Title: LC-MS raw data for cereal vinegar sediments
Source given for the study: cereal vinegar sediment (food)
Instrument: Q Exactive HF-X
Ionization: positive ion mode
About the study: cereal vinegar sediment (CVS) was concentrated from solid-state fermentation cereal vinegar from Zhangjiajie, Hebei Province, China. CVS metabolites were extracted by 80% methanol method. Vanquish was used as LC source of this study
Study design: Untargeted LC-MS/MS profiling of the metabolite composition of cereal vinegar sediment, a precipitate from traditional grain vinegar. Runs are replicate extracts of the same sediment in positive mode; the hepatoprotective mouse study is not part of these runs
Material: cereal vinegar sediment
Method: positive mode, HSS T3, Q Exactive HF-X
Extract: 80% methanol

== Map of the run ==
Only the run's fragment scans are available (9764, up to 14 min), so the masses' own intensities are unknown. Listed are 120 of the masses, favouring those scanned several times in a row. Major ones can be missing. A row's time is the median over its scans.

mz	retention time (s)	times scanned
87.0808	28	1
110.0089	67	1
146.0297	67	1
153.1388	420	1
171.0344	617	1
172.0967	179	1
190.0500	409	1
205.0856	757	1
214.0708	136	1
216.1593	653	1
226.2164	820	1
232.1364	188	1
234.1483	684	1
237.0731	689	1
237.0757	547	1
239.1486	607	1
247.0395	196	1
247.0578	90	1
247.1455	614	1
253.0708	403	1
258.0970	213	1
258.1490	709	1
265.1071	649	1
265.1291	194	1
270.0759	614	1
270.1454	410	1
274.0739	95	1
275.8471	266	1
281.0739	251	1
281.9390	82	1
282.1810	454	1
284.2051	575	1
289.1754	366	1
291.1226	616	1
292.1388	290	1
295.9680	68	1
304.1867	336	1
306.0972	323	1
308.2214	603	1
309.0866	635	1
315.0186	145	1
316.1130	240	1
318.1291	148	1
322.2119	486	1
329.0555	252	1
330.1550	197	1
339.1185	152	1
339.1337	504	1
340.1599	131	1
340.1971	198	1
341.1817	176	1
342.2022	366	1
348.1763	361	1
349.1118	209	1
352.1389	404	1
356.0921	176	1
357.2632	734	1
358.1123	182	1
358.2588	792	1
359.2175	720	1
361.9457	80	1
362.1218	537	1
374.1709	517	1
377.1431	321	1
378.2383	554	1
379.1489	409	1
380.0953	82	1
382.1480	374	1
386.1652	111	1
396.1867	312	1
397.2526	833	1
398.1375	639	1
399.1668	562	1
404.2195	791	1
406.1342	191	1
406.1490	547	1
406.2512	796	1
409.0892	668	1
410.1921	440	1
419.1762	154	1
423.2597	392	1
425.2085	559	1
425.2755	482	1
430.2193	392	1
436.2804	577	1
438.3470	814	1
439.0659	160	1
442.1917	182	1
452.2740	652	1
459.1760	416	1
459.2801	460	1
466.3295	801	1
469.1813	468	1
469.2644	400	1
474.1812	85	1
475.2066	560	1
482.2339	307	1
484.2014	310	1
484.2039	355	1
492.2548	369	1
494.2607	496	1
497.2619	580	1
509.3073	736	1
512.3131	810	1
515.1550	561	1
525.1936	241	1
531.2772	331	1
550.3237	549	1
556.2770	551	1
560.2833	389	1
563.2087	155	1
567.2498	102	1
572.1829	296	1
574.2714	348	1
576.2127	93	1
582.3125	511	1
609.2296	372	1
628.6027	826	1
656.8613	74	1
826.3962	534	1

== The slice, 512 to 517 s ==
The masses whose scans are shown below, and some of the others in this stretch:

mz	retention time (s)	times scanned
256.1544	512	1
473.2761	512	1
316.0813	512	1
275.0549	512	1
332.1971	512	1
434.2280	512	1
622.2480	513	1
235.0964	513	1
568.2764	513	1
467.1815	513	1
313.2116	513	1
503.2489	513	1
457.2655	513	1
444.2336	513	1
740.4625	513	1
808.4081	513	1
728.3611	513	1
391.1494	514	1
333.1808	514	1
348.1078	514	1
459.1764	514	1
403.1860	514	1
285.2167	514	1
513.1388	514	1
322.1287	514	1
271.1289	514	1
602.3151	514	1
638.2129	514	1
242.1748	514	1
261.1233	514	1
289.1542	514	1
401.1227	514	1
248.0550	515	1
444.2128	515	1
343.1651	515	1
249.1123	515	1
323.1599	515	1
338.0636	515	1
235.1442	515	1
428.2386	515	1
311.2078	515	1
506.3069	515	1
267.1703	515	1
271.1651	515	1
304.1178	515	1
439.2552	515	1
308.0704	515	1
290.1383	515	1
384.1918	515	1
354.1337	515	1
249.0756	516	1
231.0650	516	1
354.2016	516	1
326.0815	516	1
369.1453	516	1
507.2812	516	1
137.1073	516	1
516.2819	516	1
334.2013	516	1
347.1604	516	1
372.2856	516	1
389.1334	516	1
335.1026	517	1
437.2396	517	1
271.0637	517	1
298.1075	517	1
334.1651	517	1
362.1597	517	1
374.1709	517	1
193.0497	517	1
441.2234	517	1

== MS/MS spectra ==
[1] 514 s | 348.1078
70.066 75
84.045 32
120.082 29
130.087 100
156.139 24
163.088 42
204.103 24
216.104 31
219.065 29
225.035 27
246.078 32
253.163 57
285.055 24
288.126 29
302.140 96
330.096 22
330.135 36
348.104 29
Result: Neutral losses: C5H7NO3 to 219.065. Small ions: 130.087 C6H12NO2+, 120.082 C8H10N+, 84.045 C4H6NO+, 70.066 C4H8N+.

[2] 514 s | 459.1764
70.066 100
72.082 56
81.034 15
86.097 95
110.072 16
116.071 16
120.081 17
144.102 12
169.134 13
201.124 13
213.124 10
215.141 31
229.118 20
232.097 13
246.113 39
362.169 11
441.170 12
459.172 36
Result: Small ions: 169.134 C9H17N2O+, 120.081 C8H10N+, 116.071 C5H10NO2+, 110.072 C5H8N3+, 86.097 C5H12N+, 81.034 C5H5O+, 72.082 C4H10N+, 70.066 C4H8N+.

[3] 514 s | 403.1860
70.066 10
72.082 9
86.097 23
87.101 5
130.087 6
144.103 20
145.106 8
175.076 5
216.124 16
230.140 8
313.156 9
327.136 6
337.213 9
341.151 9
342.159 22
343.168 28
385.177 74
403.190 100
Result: Ion formula probably C21H27N2O6+. A better scan would help confirm this.
Peak formulas, by exact mass:
- 70.066 C4H8N+
- 72.082 C4H10N+
- 86.097 C5H12N+
- 130.087 C6H12NO2+
- 144.103 C7H14NO2+
- 175.076 C11H11O2+
- 216.124 C10H18NO4+
- 230.140 C11H20NO4+
- 313.156 C18H21N2O3+
- 327.136 C18H19N2O4+
- 341.151 C19H21N2O4+
- 342.159 C19H22N2O4+•
- 343.168 C19H23N2O4+
- 385.177 C21H25N2O5+
- 403.190 C21H27N2O6+ (precursor)

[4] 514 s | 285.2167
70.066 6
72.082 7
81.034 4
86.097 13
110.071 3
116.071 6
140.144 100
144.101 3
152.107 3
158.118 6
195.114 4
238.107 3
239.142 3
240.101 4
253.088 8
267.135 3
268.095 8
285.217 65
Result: Tentative formulas, best first: C15H29N2O3+, score 0.89. If right, neutral C15H28N2O3, [M+H]+. If C15H29N2O3+: peaks explained: 158.118 C8H16NO2+, 140.144 C9H18N+, 116.071 C5H10NO2+, 86.097 C5H12N+, 72.082 C4H10N+, 70.066 C4H8N+.

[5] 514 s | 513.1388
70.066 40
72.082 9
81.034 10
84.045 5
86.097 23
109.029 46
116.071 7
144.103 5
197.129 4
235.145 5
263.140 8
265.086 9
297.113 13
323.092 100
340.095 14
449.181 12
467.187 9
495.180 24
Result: Small ions: 144.103 C7H14NO2+, 116.071 C5H10NO2+, 109.029 C6H5O2+, 86.097 C5H12N+, 81.034 C5H5O+, 72.082 C4H10N+, 70.066 C4H8N+.

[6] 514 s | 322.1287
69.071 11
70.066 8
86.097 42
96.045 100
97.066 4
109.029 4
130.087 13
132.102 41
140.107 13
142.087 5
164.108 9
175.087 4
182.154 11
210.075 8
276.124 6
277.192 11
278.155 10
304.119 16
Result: Ion C16H20NO6+, likely [M+H]+ of C16H19NO6; structure open.
Peak formulas, by exact mass:
- 69.071 C5H9+
- 70.066 C4H8N+
- 86.097 C5H12N+
- 96.045 C5H6NO+
- 97.066 C6H9O+
- 130.087 C6H12NO2+
- 132.102 C6H14NO2+
- 140.107 C8H14NO+
- 142.087 C7H12NO2+
- 164.108 C10H14NO+
- 276.124 C15H18NO4+
- 304.119 C16H18NO5+

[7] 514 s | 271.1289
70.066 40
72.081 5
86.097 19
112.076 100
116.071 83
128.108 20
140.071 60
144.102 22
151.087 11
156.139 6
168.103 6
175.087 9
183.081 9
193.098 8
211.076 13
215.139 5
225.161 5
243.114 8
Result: Ion C12H19N2O5+, likely [M+H]+ of C12H18N2O5; structure open.
Peak formulas, by exact mass:
- 70.066 C4H8N+
- 72.081 C4H10N+
- 86.097 C5H12N+
- 112.076 C6H10NO+
- 116.071 C5H10NO2+
- 128.108 C7H14NO+
- 140.071 C7H10NO2+
- 144.102 C7H14NO2+
- 151.087 C8H11N2O+
- 156.139 C9H18NO+
- 168.103 C9H14NO2+
- 175.087 C10H11N2O+
- 193.098 C10H13N2O2+
- 215.139 C10H19N2O3+

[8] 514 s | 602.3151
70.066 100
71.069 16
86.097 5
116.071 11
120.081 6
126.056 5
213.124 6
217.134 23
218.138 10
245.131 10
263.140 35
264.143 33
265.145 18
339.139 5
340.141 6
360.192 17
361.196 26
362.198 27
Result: Small ions: 120.081 C8H10N+, 116.071 C5H10NO2+, 70.066 C4H8N+.

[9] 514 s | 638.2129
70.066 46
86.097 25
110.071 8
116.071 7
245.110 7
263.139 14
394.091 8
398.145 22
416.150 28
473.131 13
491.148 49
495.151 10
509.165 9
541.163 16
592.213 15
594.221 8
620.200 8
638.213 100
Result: Small ions: 116.071 C5H10NO2+, 110.071 C5H8N3+, 86.097 C5H12N+, 70.066 C4H8N+.

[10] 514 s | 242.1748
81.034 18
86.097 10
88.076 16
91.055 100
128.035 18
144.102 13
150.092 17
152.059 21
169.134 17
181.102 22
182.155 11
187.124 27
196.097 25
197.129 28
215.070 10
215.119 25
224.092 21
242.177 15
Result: Ion formula probably C13H24NO3+.

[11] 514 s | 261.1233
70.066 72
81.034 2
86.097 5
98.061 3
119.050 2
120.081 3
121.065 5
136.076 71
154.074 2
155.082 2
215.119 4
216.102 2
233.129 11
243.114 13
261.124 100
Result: Formula C14H16N2O3, ion [M+H]+. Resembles cyclo(tyrosyl-prolyl) (O=C1C(Cc2ccc(O)cc2)N=C(O)C2CCCN12) but not peak for peak; possibly an isomer.
Peak formulas, by exact mass:
- 70.066 C4H8N+
- 98.061 C5H8NO+
- 119.050 C8H7O+
- 136.076 C8H10NO+
- 155.082 C7H11N2O2+
- 233.129 C13H17N2O2+
- 261.124 C14H17N2O3+ (precursor)

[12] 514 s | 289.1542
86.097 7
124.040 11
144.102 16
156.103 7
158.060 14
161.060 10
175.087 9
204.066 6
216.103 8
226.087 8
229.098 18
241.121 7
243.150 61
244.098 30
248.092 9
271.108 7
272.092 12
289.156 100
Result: Ion C16H21N2O3+, likely [M+H]+ of C16H20N2O3; structure open.
Peak formulas, by exact mass:
- 86.097 C5H12N+
- 124.040 C6H6NO2+
- 144.102 C7H14NO2+
- 156.103 C8H14NO2+
- 158.060 C10H8NO+
- 161.060 C10H9O2+
- 175.087 C10H11N2O+
- 204.066 C11H10NO3+
- 216.103 C13H14NO2+
- 226.087 C14H12NO2+
- 229.098 C13H13N2O2+
- 243.150 C15H19N2O+
- 244.098 C14H14NO3+
- 289.156 C16H21N2O3+ (precursor)

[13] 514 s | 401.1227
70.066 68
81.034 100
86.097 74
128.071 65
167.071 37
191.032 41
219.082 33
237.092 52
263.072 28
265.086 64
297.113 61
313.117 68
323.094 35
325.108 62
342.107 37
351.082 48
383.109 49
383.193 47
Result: Small ions: 128.071 C6H10NO2+, 86.097 C5H12N+, 81.034 C5H5O+, 70.066 C4H8N+.

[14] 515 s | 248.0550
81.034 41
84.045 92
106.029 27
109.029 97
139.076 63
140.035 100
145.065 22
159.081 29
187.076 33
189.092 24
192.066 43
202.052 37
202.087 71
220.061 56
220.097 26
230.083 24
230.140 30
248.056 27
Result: Ion C12H10NO5+, likely [M+H]+ of C12H9NO5; structure open.
Peak formulas, by exact mass:
- 81.034 C5H5O+
- 84.045 C4H6NO+
- 106.029 C6H4NO+
- 109.029 C6H5O2+
- 140.035 C6H6NO3+
- 145.065 C10H9O+
- 192.066 C10H10NO3+
- 202.052 C11H8NO3+
- 220.061 C11H10NO4+
- 248.056 C12H10NO5+ (precursor)

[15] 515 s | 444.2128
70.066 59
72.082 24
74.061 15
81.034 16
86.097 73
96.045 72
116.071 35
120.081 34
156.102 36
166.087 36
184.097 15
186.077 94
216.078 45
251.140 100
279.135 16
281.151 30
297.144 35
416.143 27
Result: Tentative formulas, best first: C23H30N3O6+, score 0.68. If right, neutral C23H29N3O6, [M+H]+. If C23H30N3O6+: fragment formulas: 281.151 C14H21N2O4+, 279.135 C14H19N2O4+, 251.140 C13H19N2O3+, 216.078 C11H10N3O2+, 186.077 C8H12NO4+, 184.097 C9H14NO3+, 166.087 C9H12NO2+, 156.102 C8H14NO2+, 120.081 C8H10N+, 116.071 C5H10NO2+, 96.045 C5H6NO+, 86.097 C5H12N+, 81.034 C5H5O+, 74.061 C3H8NO+, 72.082 C4H10N+, 70.066 C4H8N+.

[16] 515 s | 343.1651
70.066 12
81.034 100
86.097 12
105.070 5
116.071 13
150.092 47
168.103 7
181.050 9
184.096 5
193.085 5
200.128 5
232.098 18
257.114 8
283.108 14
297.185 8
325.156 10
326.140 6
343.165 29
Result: Ion formula C19H23N2O4+; adduct and structure open. Likely class: Carboxylic acids and derivatives.
Peak formulas, by exact mass:
- 70.066 C4H8N+
- 81.034 C5H5O+
- 86.097 C5H12N+
- 105.070 C8H9+
- 116.071 C5H10NO2+
- 150.092 C9H12NO+
- 168.103 C9H14NO2+
- 181.050 C9H9O4+
- 200.128 C10H18NO3+
- 232.098 C13H14NO3+
- 283.108 C16H15N2O3+
- 325.156 C19H21N2O3+
- 326.140 C19H20NO4+
- 343.165 C19H23N2O4+ (precursor)

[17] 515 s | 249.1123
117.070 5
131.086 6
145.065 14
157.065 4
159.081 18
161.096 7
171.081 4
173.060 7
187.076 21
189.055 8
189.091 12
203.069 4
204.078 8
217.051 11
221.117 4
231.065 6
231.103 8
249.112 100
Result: Formula only (level 4): ion C14H17O4+; adduct uncertain.
Peak formulas, by exact mass:
- 117.070 C9H9+
- 131.086 C10H11+
- 145.065 C10H9O+
- 157.065 C11H9O+
- 159.081 C11H11O+
- 161.096 C11H13O+
- 171.081 C12H11O+
- 173.060 C11H9O2+
- 187.076 C12H11O2+
- 189.055 C11H9O3+
- 189.091 C12H13O2+
- 231.103 C14H15O3+
- 249.112 C14H17O4+ (precursor)

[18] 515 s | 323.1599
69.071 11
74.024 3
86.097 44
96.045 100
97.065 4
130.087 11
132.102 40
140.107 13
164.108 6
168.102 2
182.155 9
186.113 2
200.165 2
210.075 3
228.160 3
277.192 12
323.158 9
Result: Ion formula C16H23N2O5+; adduct and structure open. Another ion of the same compound would help confirm this.
Peak formulas, by exact mass:
- 69.071 C5H9+
- 86.097 C5H12N+
- 96.045 C5H6NO+
- 97.065 C6H9O+
- 130.087 C6H12NO2+
- 132.102 C6H14NO2+
- 140.107 C8H14NO+
- 164.108 C10H14NO+
- 182.155 C11H20NO+
- 323.158 C16H23N2O5+ (precursor)

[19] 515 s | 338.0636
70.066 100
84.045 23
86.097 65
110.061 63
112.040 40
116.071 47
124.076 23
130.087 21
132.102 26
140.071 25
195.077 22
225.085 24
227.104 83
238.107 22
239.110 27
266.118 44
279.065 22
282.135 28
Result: Ion formula C16H13NNaO6+; adduct and structure open. Another ion of the same compound would help confirm this.

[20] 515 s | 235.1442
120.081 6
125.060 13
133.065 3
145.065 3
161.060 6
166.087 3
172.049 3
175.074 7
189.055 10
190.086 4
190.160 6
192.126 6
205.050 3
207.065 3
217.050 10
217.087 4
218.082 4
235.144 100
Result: Small ions: 133.065 C9H9O+, 125.060 C7H9O2+, 120.081 C8H10N+.

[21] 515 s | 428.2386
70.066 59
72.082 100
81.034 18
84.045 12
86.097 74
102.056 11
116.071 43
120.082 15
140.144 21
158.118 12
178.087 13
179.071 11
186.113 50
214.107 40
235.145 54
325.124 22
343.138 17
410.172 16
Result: Tentative formulas, best first: C20H34N3O7+, score 0.37. Small ions: 158.118 C8H16NO2+, 140.144 C9H18N+, 120.082 C8H10N+, 116.071 C5H10NO2+, 102.056 C4H8NO2+, 86.097 C5H12N+, 84.045 C4H6NO+, 81.034 C5H5O+, 72.082 C4H10N+, 70.066 C4H8N+.

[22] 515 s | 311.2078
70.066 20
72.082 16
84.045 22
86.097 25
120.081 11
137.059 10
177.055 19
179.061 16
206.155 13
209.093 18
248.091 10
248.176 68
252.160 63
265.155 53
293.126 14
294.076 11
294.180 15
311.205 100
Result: Small ions: 86.097 C5H12N+, 84.045 C4H6NO+, 72.082 C4H10N+, 70.066 C4H8N+.

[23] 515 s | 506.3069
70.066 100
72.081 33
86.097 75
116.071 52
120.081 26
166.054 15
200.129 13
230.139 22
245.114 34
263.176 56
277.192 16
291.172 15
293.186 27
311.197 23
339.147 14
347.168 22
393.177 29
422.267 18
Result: Small ions: 120.081 C8H10N+, 116.071 C5H10NO2+, 86.097 C5H12N+, 72.081 C4H10N+, 70.066 C4H8N+.

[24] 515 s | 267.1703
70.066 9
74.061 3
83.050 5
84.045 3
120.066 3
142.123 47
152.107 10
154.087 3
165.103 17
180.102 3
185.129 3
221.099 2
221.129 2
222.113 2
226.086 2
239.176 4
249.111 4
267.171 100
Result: Ion formula C14H23N2O3+; adduct and structure open.
Peak formulas, by exact mass:
- 70.066 C4H8N+
- 74.061 C3H8NO+
- 83.050 C5H7O+
- 84.045 C4H6NO+
- 120.066 C4H10NO3+
- 142.123 C8H16NO+
- 152.107 C9H14NO+
- 154.087 C8H12NO2+
- 165.103 C9H13N2O+
- 180.102 C10H14NO2+
- 185.129 C9H17N2O2+
- 221.129 C12H17N2O2+
- 222.113 C12H16NO3+
- 239.176 C13H23N2O2+
- 267.171 C14H23N2O3+ (precursor)

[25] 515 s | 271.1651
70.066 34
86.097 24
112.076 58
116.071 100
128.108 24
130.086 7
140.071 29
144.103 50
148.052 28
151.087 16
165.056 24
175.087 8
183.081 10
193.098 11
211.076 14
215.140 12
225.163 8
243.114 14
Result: Ion C13H23N2O4+, likely [M+H]+ of C13H22N2O4; structure open.
Peak formulas, by exact mass:
- 70.066 C4H8N+
- 86.097 C5H12N+
- 112.076 C6H10NO+
- 116.071 C5H10NO2+
- 128.108 C7H14NO+
- 130.086 C6H12NO2+
- 140.071 C7H10NO2+
- 144.103 C7H14NO2+
- 148.052 C9H8O2+•
- 151.087 C8H11N2O+
- 175.087 C10H11N2O+
- 193.098 C10H13N2O2+
- 215.140 C10H19N2O3+

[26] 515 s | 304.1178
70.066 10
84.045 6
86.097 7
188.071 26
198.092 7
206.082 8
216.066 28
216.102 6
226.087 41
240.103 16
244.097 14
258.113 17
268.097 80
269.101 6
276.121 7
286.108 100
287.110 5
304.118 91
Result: Ion formula C16H18NO5+; adduct and structure open.
Peak formulas, by exact mass:
- 70.066 C4H8N+
- 84.045 C4H6NO+
- 86.097 C5H12N+
- 188.071 C11H10NO2+
- 198.092 C13H12NO+
- 206.082 C11H12NO3+
- 216.066 C12H10NO3+
- 226.087 C14H12NO2+
- 240.103 C15H14NO2+
- 244.097 C14H14NO3+
- 268.097 C16H14NO3+
- 286.108 C16H16NO4+
- 304.118 C16H18NO5+ (precursor)

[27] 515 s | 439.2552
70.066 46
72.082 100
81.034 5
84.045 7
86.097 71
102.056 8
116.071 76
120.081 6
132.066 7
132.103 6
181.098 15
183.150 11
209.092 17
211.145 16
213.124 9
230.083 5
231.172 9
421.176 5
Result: Ion C21H35N4O6+, likely [M+H]+ of C21H34N4O6; structure open. A better scan would help confirm this.
Peak formulas, by exact mass:
- 70.066 C4H8N+
- 72.082 C4H10N+
- 81.034 C5H5O+
- 84.045 C4H6NO+
- 86.097 C5H12N+
- 102.056 C4H8NO2+
- 116.071 C5H10NO2+
- 120.081 C8H10N+
- 132.066 C5H10NO3+
- 132.103 C6H14NO2+
- 181.098 C9H13N2O2+
- 183.150 C10H19N2O+
- 211.145 C11H19N2O2+
- 213.124 C10H17N2O3+
- 230.083 C13H12NO3+
- 231.172 C11H23N2O3+

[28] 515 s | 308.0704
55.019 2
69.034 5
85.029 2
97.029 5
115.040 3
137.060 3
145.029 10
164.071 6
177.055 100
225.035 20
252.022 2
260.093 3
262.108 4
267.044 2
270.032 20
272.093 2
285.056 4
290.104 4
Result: Probably not a sample metabolite as such: calcium adduct ion, CaC9H20N2O5S+.

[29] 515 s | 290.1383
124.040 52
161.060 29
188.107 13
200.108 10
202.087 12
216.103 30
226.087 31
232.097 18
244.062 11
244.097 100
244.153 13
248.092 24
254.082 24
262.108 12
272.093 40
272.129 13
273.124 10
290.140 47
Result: Ion formula C16H20NO4+; adduct and structure open.
Peak formulas, by exact mass:
- 124.040 C6H6NO2+
- 161.060 C10H9O2+
- 188.107 C12H14NO+
- 200.108 C13H14NO+
- 202.087 C12H12NO2+
- 216.103 C13H14NO2+
- 226.087 C14H12NO2+
- 232.097 C13H14NO3+
- 244.097 C14H14NO3+
- 248.092 C13H14NO4+
- 262.108 C14H16NO4+
- 272.129 C16H18NO3+
- 290.140 C16H20NO4+ (precursor)

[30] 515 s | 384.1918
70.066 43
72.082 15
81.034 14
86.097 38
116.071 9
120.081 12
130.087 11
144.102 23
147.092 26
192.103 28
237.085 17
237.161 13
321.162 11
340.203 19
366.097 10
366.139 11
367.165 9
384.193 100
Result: Ion formula C21H26N3O4+; adduct and structure open. Another ion of the same compound would help confirm this.
Peak formulas, by exact mass:
- 70.066 C4H8N+
- 72.082 C4H10N+
- 81.034 C5H5O+
- 86.097 C5H12N+
- 116.071 C5H10NO2+
- 120.081 C8H10N+
- 130.087 C6H12NO2+
- 144.102 C7H14NO2+
- 147.092 C9H11N2+
- 192.103 C11H14NO2+
- 237.161 C13H21N2O2+
- 321.162 C20H21N2O2+
- 340.203 C20H26N3O2+
- 384.193 C21H26N3O4+ (precursor)

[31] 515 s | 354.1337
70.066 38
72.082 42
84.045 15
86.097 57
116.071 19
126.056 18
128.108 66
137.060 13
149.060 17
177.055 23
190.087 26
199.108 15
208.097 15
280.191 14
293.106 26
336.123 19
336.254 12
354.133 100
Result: Ion formula probably C20H20NO5+. A better scan would help confirm this.
Peak formulas, by exact mass:
- 70.066 C4H8N+
- 72.082 C4H10N+
- 84.045 C4H6NO+
- 86.097 C5H12N+
- 116.071 C5H10NO2+
- 126.056 C6H8NO2+
- 137.060 C8H9O2+
- 149.060 C9H9O2+
- 177.055 C10H9O3+
- 190.087 C11H12NO2+
- 208.097 C11H14NO3+
- 293.106 C18H15NO3+•
- 354.133 C20H20NO5+ (precursor)

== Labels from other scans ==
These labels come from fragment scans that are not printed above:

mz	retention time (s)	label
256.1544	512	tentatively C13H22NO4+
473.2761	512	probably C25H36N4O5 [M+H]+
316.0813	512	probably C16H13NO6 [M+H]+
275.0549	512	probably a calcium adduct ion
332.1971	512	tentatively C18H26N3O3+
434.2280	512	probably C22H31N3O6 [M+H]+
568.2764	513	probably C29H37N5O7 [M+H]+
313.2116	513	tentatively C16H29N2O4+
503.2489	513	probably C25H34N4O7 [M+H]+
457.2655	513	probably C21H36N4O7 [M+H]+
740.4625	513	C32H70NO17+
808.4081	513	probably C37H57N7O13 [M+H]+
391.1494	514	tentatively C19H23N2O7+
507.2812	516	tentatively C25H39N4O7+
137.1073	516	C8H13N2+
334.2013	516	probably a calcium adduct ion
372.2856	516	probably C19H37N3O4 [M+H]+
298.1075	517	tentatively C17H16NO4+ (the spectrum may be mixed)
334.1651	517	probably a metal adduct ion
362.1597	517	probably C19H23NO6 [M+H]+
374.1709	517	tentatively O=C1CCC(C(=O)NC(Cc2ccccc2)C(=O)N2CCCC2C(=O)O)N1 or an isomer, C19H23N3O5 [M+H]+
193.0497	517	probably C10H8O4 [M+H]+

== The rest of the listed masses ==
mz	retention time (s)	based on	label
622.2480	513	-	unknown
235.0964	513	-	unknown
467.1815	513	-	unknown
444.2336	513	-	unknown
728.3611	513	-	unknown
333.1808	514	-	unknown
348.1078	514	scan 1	unknown
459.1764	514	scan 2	unknown
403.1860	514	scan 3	tentatively C21H27N2O6+
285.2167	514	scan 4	unknown
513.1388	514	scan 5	unknown
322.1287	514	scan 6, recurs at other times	probably C16H19NO6 [M+H]+ (perhaps background, or a peak's tail)
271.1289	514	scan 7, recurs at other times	probably C12H18N2O5 [M+H]+ (perhaps background, or a peak's tail)
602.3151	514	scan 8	unknown
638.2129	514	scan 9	unknown
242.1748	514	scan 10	tentatively C13H24NO3+
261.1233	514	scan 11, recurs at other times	tentatively cyclo(tyrosyl-prolyl) or an isomer, C14H16N2O3 [M+H]+ (perhaps background, or a peak's tail)
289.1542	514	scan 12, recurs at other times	probably C16H20N2O3 [M+H]+ (perhaps background, or a peak's tail)
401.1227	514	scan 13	unknown
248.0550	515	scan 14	probably C12H9NO5 [M+H]+
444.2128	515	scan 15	unknown
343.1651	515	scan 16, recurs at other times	C19H23N2O4+ (perhaps background, or a peak's tail)
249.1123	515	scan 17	C14H17O4+
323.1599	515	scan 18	probably C16H23N2O5+
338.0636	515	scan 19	probably C16H13NNaO6+
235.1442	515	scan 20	unknown
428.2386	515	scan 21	unknown
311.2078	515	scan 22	unknown
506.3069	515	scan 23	unknown
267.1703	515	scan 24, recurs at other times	C14H23N2O3+ (perhaps background, or a peak's tail)
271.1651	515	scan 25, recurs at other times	probably C13H22N2O4 [M+H]+ (perhaps background, or a peak's tail)
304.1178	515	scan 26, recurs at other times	C16H18NO5+ (perhaps background, or a peak's tail)
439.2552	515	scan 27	probably C21H34N4O6 [M+H]+
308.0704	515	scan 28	probably a calcium adduct ion
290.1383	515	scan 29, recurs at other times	C16H20NO4+ (perhaps background, or a peak's tail)
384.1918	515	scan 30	probably C21H26N3O4+
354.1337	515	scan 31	tentatively C20H20NO5+
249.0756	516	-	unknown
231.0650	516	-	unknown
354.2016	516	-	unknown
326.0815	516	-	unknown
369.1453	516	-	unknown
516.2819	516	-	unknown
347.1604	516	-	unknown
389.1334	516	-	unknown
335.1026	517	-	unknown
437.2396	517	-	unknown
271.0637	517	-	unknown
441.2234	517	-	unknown